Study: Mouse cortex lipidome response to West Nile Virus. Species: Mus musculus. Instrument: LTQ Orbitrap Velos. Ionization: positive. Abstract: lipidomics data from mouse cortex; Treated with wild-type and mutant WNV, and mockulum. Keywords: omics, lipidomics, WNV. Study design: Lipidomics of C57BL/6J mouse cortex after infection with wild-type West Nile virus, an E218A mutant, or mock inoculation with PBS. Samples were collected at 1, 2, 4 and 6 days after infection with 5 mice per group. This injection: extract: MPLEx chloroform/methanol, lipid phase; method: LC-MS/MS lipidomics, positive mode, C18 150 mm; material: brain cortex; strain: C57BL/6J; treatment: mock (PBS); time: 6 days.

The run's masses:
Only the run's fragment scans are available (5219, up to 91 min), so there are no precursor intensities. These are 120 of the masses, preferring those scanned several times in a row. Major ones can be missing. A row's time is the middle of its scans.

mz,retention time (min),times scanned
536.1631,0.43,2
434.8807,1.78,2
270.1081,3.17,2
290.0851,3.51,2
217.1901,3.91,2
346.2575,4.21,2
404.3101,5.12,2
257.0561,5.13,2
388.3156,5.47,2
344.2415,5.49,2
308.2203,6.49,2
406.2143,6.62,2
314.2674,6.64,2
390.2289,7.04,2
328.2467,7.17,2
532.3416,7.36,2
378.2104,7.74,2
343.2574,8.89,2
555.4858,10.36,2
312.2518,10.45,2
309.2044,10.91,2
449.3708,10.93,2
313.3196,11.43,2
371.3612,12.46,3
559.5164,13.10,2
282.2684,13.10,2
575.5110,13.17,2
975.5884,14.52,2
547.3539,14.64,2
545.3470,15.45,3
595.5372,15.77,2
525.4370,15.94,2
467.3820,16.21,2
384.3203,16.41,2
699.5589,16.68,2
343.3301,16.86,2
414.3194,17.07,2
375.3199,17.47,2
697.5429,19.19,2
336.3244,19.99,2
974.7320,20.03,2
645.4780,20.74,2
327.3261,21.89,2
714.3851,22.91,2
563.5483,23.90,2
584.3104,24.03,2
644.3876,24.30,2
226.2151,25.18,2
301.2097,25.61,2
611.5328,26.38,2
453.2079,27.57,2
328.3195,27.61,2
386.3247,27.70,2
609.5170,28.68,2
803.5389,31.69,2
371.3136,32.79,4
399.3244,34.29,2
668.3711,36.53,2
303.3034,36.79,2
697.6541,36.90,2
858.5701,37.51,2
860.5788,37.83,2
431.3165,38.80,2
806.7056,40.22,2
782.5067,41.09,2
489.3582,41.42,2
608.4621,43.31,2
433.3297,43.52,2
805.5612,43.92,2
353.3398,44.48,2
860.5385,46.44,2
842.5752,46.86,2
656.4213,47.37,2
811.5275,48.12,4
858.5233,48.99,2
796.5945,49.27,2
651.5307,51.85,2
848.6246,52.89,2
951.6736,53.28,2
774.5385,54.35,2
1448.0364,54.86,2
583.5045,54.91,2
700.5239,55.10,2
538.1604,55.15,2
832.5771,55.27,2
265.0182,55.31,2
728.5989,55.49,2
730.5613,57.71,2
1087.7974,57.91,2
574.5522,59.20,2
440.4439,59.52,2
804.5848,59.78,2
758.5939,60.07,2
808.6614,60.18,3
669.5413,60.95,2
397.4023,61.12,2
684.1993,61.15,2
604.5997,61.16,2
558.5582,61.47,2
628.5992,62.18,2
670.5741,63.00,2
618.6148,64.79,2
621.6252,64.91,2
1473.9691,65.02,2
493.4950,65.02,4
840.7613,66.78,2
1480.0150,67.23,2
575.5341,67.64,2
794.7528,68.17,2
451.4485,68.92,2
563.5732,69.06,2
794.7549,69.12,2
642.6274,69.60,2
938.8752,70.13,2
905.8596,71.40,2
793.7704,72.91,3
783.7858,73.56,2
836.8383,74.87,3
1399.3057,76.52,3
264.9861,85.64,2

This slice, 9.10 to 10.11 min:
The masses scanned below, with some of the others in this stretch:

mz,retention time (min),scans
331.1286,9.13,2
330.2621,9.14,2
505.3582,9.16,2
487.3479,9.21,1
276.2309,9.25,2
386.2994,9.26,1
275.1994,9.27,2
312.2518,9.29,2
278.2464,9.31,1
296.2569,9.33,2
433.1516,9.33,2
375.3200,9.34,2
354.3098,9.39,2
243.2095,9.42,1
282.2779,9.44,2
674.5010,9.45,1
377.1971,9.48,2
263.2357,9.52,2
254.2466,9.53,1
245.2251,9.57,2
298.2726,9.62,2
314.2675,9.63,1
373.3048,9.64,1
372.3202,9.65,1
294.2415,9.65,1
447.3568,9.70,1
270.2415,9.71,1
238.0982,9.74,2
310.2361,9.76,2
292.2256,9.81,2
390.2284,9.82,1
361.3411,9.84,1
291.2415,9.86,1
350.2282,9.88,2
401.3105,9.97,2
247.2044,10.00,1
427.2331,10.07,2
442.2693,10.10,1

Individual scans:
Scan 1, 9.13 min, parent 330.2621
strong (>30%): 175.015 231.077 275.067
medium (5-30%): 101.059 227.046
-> Best ion formula, uncertain: C18H36NO4+. A better scan would help confirm this. Much of the strong signal is not assigned to this ion.

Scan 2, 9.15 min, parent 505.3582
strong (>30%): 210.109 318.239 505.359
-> Composition C27H50N2NaO5+; not identified further.
Fragment ions: 210.109: C9H17NNaO3+; 318.239: C18H33NNaO2+; 505.359: C27H50N2NaO5+ (precursor)

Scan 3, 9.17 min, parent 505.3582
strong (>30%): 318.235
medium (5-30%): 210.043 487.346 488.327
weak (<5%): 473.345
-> Composition C27H50N2NaO5+; not identified further. A better scan would help confirm this.

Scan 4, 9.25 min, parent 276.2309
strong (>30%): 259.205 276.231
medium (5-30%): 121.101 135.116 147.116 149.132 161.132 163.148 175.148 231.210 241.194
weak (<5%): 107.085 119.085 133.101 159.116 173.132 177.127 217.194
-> Composition C18H30NO+; not identified further.
Fragment ions: 107.085: C8H11+; 119.085: C9H11+; 121.101: C9H13+; 133.101: C10H13+; 135.116: C10H15+; 147.116: C11H15+; 149.132: C11H17+; 159.116: C12H15+; 161.132: C12H17+; 163.148: C12H19+; 173.132: C13H17+; 175.148: C13H19+; 177.127: C12H17O+ (C6H13N lost); 217.194: C16H25+ (C2H5NO lost); 231.210: C17H27+ (CH3NO lost); 241.194: C18H25+ (H2O + NH3 lost); 259.205: C18H27O+ (NH3 lost); 276.231: C18H30NO+ (precursor)

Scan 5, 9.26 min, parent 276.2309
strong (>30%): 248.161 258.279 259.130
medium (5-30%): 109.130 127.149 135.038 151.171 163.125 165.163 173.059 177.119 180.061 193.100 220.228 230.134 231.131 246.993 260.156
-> Composition C18H30NO+; not identified further. A better scan would help confirm this. Much of the strong signal is not assigned to this ion.

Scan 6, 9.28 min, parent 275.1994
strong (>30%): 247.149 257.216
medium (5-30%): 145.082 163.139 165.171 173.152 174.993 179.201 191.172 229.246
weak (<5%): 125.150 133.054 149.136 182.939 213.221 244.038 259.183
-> Composition C18H27O2+; not identified further. A better scan would help confirm this. Much of the strong signal is not assigned to this ion.

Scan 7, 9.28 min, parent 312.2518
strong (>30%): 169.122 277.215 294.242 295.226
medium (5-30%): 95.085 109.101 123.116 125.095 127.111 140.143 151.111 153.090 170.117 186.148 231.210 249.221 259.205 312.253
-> Composition C18H34NO3+; not identified further.
Fragment ions: 95.085: C7H11+; 109.101: C8H13+; 123.116: C9H15+; 125.095: C8H13O+; 127.111: C8H15O+; 151.111: C10H15O+; 153.090: C9H13O2+; 169.122: C10H17O2+; 170.117: C9H16NO2+; 186.148: C10H20NO2+; 231.210: C17H27+; 249.221: C17H29O+ (CH5NO2 lost); 259.205: C18H27O+ (2 H2O + NH3 lost); 277.215: C18H29O2+ (H2O + NH3 lost); 294.242: C18H32NO2+ (H2O lost); 295.226: C18H31O3+ (NH3 lost); 312.253: C18H34NO3+ (precursor)

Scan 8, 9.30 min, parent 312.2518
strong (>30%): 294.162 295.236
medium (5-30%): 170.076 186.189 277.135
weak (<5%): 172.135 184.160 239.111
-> Composition C18H34NO3+; not identified further. Another ion of the same compound would help confirm this. Much of the strong signal is not assigned to this ion.

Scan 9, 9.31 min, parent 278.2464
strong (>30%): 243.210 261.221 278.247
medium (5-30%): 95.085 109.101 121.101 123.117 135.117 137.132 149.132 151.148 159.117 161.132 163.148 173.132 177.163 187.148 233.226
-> Composition C18H32NO+; not identified further.
Fragment ions: 95.085: C7H11+; 109.101: C8H13+; 121.101: C9H13+; 123.117: C9H15+; 135.117: C10H15+; 137.132: C10H17+; 149.132: C11H17+; 151.148: C11H19+; 161.132: C12H17+; 163.148: C12H19+; 177.163: C13H21+; 233.226: C17H29+ (CH3NO lost); 243.210: C18H27+ (H2O + NH3 lost); 261.221: C18H29O+ (NH3 lost); 278.247: C18H32NO+ (precursor)

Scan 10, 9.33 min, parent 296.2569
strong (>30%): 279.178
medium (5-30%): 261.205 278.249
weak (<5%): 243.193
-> Composition C18H34NO2+; not identified further. Another ion of the same compound would help confirm this. Much of the strong signal is not assigned to this ion.

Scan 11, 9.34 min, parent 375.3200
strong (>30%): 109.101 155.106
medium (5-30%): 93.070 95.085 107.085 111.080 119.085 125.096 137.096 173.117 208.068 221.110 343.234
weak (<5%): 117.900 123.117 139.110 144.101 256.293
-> Fragments with one fitting formula: 173.117 C9H17O3+, 155.106 C9H15O2+, 137.096 C9H13O+, 119.085 C9H11+, 111.080 C7H11O+, 109.101 C8H13+, 107.085 C8H11+, 95.085 C7H11+, 93.070 C7H9+. Candidate ion formulas, none certain: C20H43N2O4+, score 0.40.

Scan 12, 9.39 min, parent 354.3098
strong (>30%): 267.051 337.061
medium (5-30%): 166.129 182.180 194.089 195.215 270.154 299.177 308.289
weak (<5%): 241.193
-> Reads as siloxane background ion. A better scan would help confirm this.

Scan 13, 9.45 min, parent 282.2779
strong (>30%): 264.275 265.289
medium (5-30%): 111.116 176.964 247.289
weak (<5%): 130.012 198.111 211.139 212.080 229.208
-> Best ion formula, uncertain: C18H36NO+. Much of the strong signal is not assigned to this ion.

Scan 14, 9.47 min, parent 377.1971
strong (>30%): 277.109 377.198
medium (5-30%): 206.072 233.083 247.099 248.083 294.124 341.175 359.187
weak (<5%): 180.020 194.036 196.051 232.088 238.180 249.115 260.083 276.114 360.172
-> Ion C21H30ClN2O2+, likely [M+H]+ of C21H29ClN2O2; structure open.
Fragment ions: 180.020: C9H7ClNO+; 194.036: C10H9ClNO+; 196.051: C10H11ClNO+; 206.072: C12H13ClN+; 232.088: C14H15ClN+; 233.083: C13H14ClN2+; 238.180: C14H24NO2+; 247.099: C14H16ClN2+; 248.083: C14H15ClNO+; 249.115: C14H18ClN2+; 260.083: C15H15ClNO+; 276.114: C16H19ClNO+; 277.109: C15H18ClN2O+; 294.124: C16H21ClNO2+ (C5H9N lost); 341.175: C21H26ClN2+ (2 H2O lost); 359.187: C21H28ClN2O+ (H2O lost); 360.172: C21H27ClNO2+ (NH3 lost); 377.198: C21H30ClN2O2+ (precursor)

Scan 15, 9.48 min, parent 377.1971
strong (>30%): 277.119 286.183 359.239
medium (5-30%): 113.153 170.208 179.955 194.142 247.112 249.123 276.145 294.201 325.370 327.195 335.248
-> Best ion formula, uncertain: C21H30ClN2O2+. A better scan would help confirm this.

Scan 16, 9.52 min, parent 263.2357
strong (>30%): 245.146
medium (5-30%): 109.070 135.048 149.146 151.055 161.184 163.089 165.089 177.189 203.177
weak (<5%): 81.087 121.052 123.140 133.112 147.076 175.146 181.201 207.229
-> Composition C18H31O+; not identified further. A better scan would help confirm this. Much of the strong signal is not assigned to this ion.

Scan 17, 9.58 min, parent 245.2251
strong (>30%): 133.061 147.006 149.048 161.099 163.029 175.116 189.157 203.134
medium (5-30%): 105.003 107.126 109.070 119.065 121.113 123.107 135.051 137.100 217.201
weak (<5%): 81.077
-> Composition C18H29+; not identified further. A better scan would help confirm this. Much of the strong signal is not assigned to this ion.

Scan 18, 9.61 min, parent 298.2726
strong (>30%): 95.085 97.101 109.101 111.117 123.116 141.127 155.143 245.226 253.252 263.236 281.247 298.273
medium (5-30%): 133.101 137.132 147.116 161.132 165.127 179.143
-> Composition C18H36NO2+; not identified further. Class: Fatty Acyls.
Candidates for C18H35NO2 [M+H]+, with the chance of each: CCCCCCCCCC(=O)CCCCCCCC(N)=O (in silico): 13%; 10-oxooctadecanamide, CCCCCCCCC(=O)CCCCCCCCC(N)=O: 3%; none of these: 84%
Fragment ions: 95.085: C7H11+; 97.101: C7H13+; 109.101: C8H13+; 111.117: C8H15+; 123.116: C9H15+; 133.101: C10H13+; 137.132: C10H17+; 141.127: C9H17O+; 147.116: C11H15+; 155.143: C10H19O+; 161.132: C12H17+; 245.226: C18H29+ (2 H2O + NH3 lost); 253.252: C17H33O+ (CH3NO lost); 263.236: C18H31O+ (H2O + NH3 lost); 281.247: C18H33O2+ (NH3 lost); 298.273: C18H36NO2+ (precursor)

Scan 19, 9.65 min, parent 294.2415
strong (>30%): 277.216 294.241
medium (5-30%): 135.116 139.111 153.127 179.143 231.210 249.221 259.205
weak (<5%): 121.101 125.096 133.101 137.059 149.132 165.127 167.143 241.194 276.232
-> Composition C18H32NO2+; not identified further.
Fragment ions: 121.101: C9H13+; 125.096: C8H13O+; 135.116: C10H15+; 139.111: C9H15O+; 153.127: C10H17O+; 167.143: C11H19O+; 179.143: C12H19O+; 231.210: C17H27+ (CH5NO2 lost); 241.194: C18H25+ (2 H2O + NH3 lost); 249.221: C17H29O+ (CH3NO lost); 259.205: C18H27O+ (H2O + NH3 lost); 277.216: C18H29O2+ (NH3 lost); 294.241: C18H32NO2+ (precursor)

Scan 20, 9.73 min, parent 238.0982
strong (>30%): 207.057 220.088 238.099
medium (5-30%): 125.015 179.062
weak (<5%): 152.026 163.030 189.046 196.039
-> [M+H]+, C13H16ClNO, CNC1(c2ccccc2Cl)CCCCC1=O, Ketamine [level 2]. Compound class: Benzenoids > Benzene and substituted derivatives.
Fragment ions: 125.015: C7H6Cl+ chlorobenzyl; 152.026: C8H7ClN+ (C5H10O lost); 163.030: C10H8Cl+ (C3H9NO lost); 179.062: C11H12Cl+ (C2H5NO lost); 189.046: C12H10Cl+; 207.057: C12H12ClO+ (CH5N lost); 220.088: C13H15ClN+ (H2O lost); 238.099: C13H17ClNO+ (precursor)

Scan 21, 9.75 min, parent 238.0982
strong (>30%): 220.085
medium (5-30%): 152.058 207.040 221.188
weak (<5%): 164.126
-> Composition C13H17ClNO+; not identified further. A better scan would help confirm this.

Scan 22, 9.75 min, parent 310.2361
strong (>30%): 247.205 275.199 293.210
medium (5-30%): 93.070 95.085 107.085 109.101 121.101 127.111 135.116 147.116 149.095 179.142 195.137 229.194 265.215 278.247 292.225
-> Composition C18H32NO3+; not identified further.
Fragment ions: 93.070: C7H9+; 95.085: C7H11+; 107.085: C8H11+; 109.101: C8H13+; 121.101: C9H13+; 127.111: C8H15O+; 135.116: C10H15+; 147.116: C11H15+; 149.095: C10H13O+; 179.142: C12H19O+; 195.137: C12H19O2+; 229.194: C17H25+; 247.205: C17H27O+ (CH5NO2 lost); 265.215: C17H29O2+ (CH3NO lost); 275.199: C18H27O2+ (H2O + NH3 lost); 292.225: C18H30NO2+ (H2O lost); 293.210: C18H29O3+ (NH3 lost)

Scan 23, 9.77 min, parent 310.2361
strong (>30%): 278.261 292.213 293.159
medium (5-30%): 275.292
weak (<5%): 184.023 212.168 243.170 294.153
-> Composition C18H32NO3+; not identified further. A better scan would help confirm this. Much of the strong signal is not assigned to this ion.

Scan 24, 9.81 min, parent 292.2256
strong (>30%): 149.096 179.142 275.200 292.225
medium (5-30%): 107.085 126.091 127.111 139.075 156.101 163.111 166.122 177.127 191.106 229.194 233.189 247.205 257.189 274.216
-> Composition C18H30NO2+; not identified further.
Fragment ions: 107.085: C8H11+; 126.091: C7H12NO+; 127.111: C8H15O+; 139.075: C8H11O2+; 149.096: C10H13O+; 156.101: C8H14NO2+; 163.111: C11H15O+; 166.122: C10H16NO+; 177.127: C12H17O+; 179.142: C12H19O+; 191.106: C12H15O2+; 229.194: C17H25+ (CH5NO2 lost); 233.189: C16H25O+ (C2H5NO lost); 247.205: C17H27O+ (CH3NO lost); 257.189: C18H25O+ (H2O + NH3 lost); 274.216: C18H28NO+ (H2O lost); 275.200: C18H27O2+ (NH3 lost); 292.225: C18H30NO2+ (precursor)

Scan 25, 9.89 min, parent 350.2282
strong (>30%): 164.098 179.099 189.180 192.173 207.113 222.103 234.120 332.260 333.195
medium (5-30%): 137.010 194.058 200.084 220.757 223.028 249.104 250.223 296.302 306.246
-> Best ion formula, uncertain: C18H33NNaO4+. A better scan would help confirm this. Much of the strong signal is not assigned to this ion.

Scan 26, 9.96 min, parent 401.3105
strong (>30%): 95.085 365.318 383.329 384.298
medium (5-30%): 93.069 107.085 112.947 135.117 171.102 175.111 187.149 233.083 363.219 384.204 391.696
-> Fragments with one fitting formula: 171.102 C9H15O3+, 135.117 C10H15+, 107.085 C8H11+, 95.085 C7H11+, 93.069 C7H9+.

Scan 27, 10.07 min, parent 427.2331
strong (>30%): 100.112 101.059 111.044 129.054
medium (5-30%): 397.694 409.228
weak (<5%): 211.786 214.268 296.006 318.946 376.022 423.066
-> Fragments with one fitting formula: 111.044 C6H7O2+, 101.059 C5H9O2+, 100.112 C6H14N+.

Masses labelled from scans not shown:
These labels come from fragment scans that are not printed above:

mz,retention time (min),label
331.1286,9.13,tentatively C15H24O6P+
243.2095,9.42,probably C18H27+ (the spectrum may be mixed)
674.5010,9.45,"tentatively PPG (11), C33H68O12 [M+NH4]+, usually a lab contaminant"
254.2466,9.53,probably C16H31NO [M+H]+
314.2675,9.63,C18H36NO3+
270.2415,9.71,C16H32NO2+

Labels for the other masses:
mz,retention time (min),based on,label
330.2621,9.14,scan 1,tentatively C18H36NO4+ (the spectrum may be mixed)
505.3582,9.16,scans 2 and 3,C27H50N2NaO5+
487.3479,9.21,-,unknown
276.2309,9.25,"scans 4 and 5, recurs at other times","C18H30NO+ (perhaps background, or a peak's tail)"
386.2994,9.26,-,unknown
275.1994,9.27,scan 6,probably C18H27O2+ (the spectrum may be mixed)
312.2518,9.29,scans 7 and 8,C18H34NO3+
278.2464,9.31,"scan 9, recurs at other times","C18H32NO+ (perhaps background, or a peak's tail)"
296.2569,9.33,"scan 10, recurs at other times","probably C18H34NO2+ (the spectrum may be mixed) (perhaps background, or a peak's tail)"
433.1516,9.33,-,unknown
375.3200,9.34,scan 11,unknown
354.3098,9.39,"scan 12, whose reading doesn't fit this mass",unknown
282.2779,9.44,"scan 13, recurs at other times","tentatively C18H36NO+ (the spectrum may be mixed) (perhaps background, or a peak's tail)"
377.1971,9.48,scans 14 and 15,probably C21H29ClN2O2 [M+H]+
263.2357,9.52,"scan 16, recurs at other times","probably C18H31O+ (the spectrum may be mixed) (perhaps background, or a peak's tail)"
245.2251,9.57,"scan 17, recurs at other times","probably C18H29+ (the spectrum may be mixed) (perhaps background, or a peak's tail)"
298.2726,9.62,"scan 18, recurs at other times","C18H36NO2+ (perhaps background, or a peak's tail)"
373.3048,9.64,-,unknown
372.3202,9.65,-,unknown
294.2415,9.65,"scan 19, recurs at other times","C18H32NO2+ (perhaps background, or a peak's tail)"
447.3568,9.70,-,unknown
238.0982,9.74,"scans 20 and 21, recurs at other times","putatively Ketamine, C13H16ClNO [M+H]+ (perhaps background, or a peak's tail)"
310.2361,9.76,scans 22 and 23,C18H32NO3+
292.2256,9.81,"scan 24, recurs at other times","C18H30NO2+ (perhaps background, or a peak's tail)"
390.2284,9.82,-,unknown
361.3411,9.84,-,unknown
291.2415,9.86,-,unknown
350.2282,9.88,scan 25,tentatively C18H33NNaO4+ (the spectrum may be mixed)
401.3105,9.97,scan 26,unknown
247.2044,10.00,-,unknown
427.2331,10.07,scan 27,unknown
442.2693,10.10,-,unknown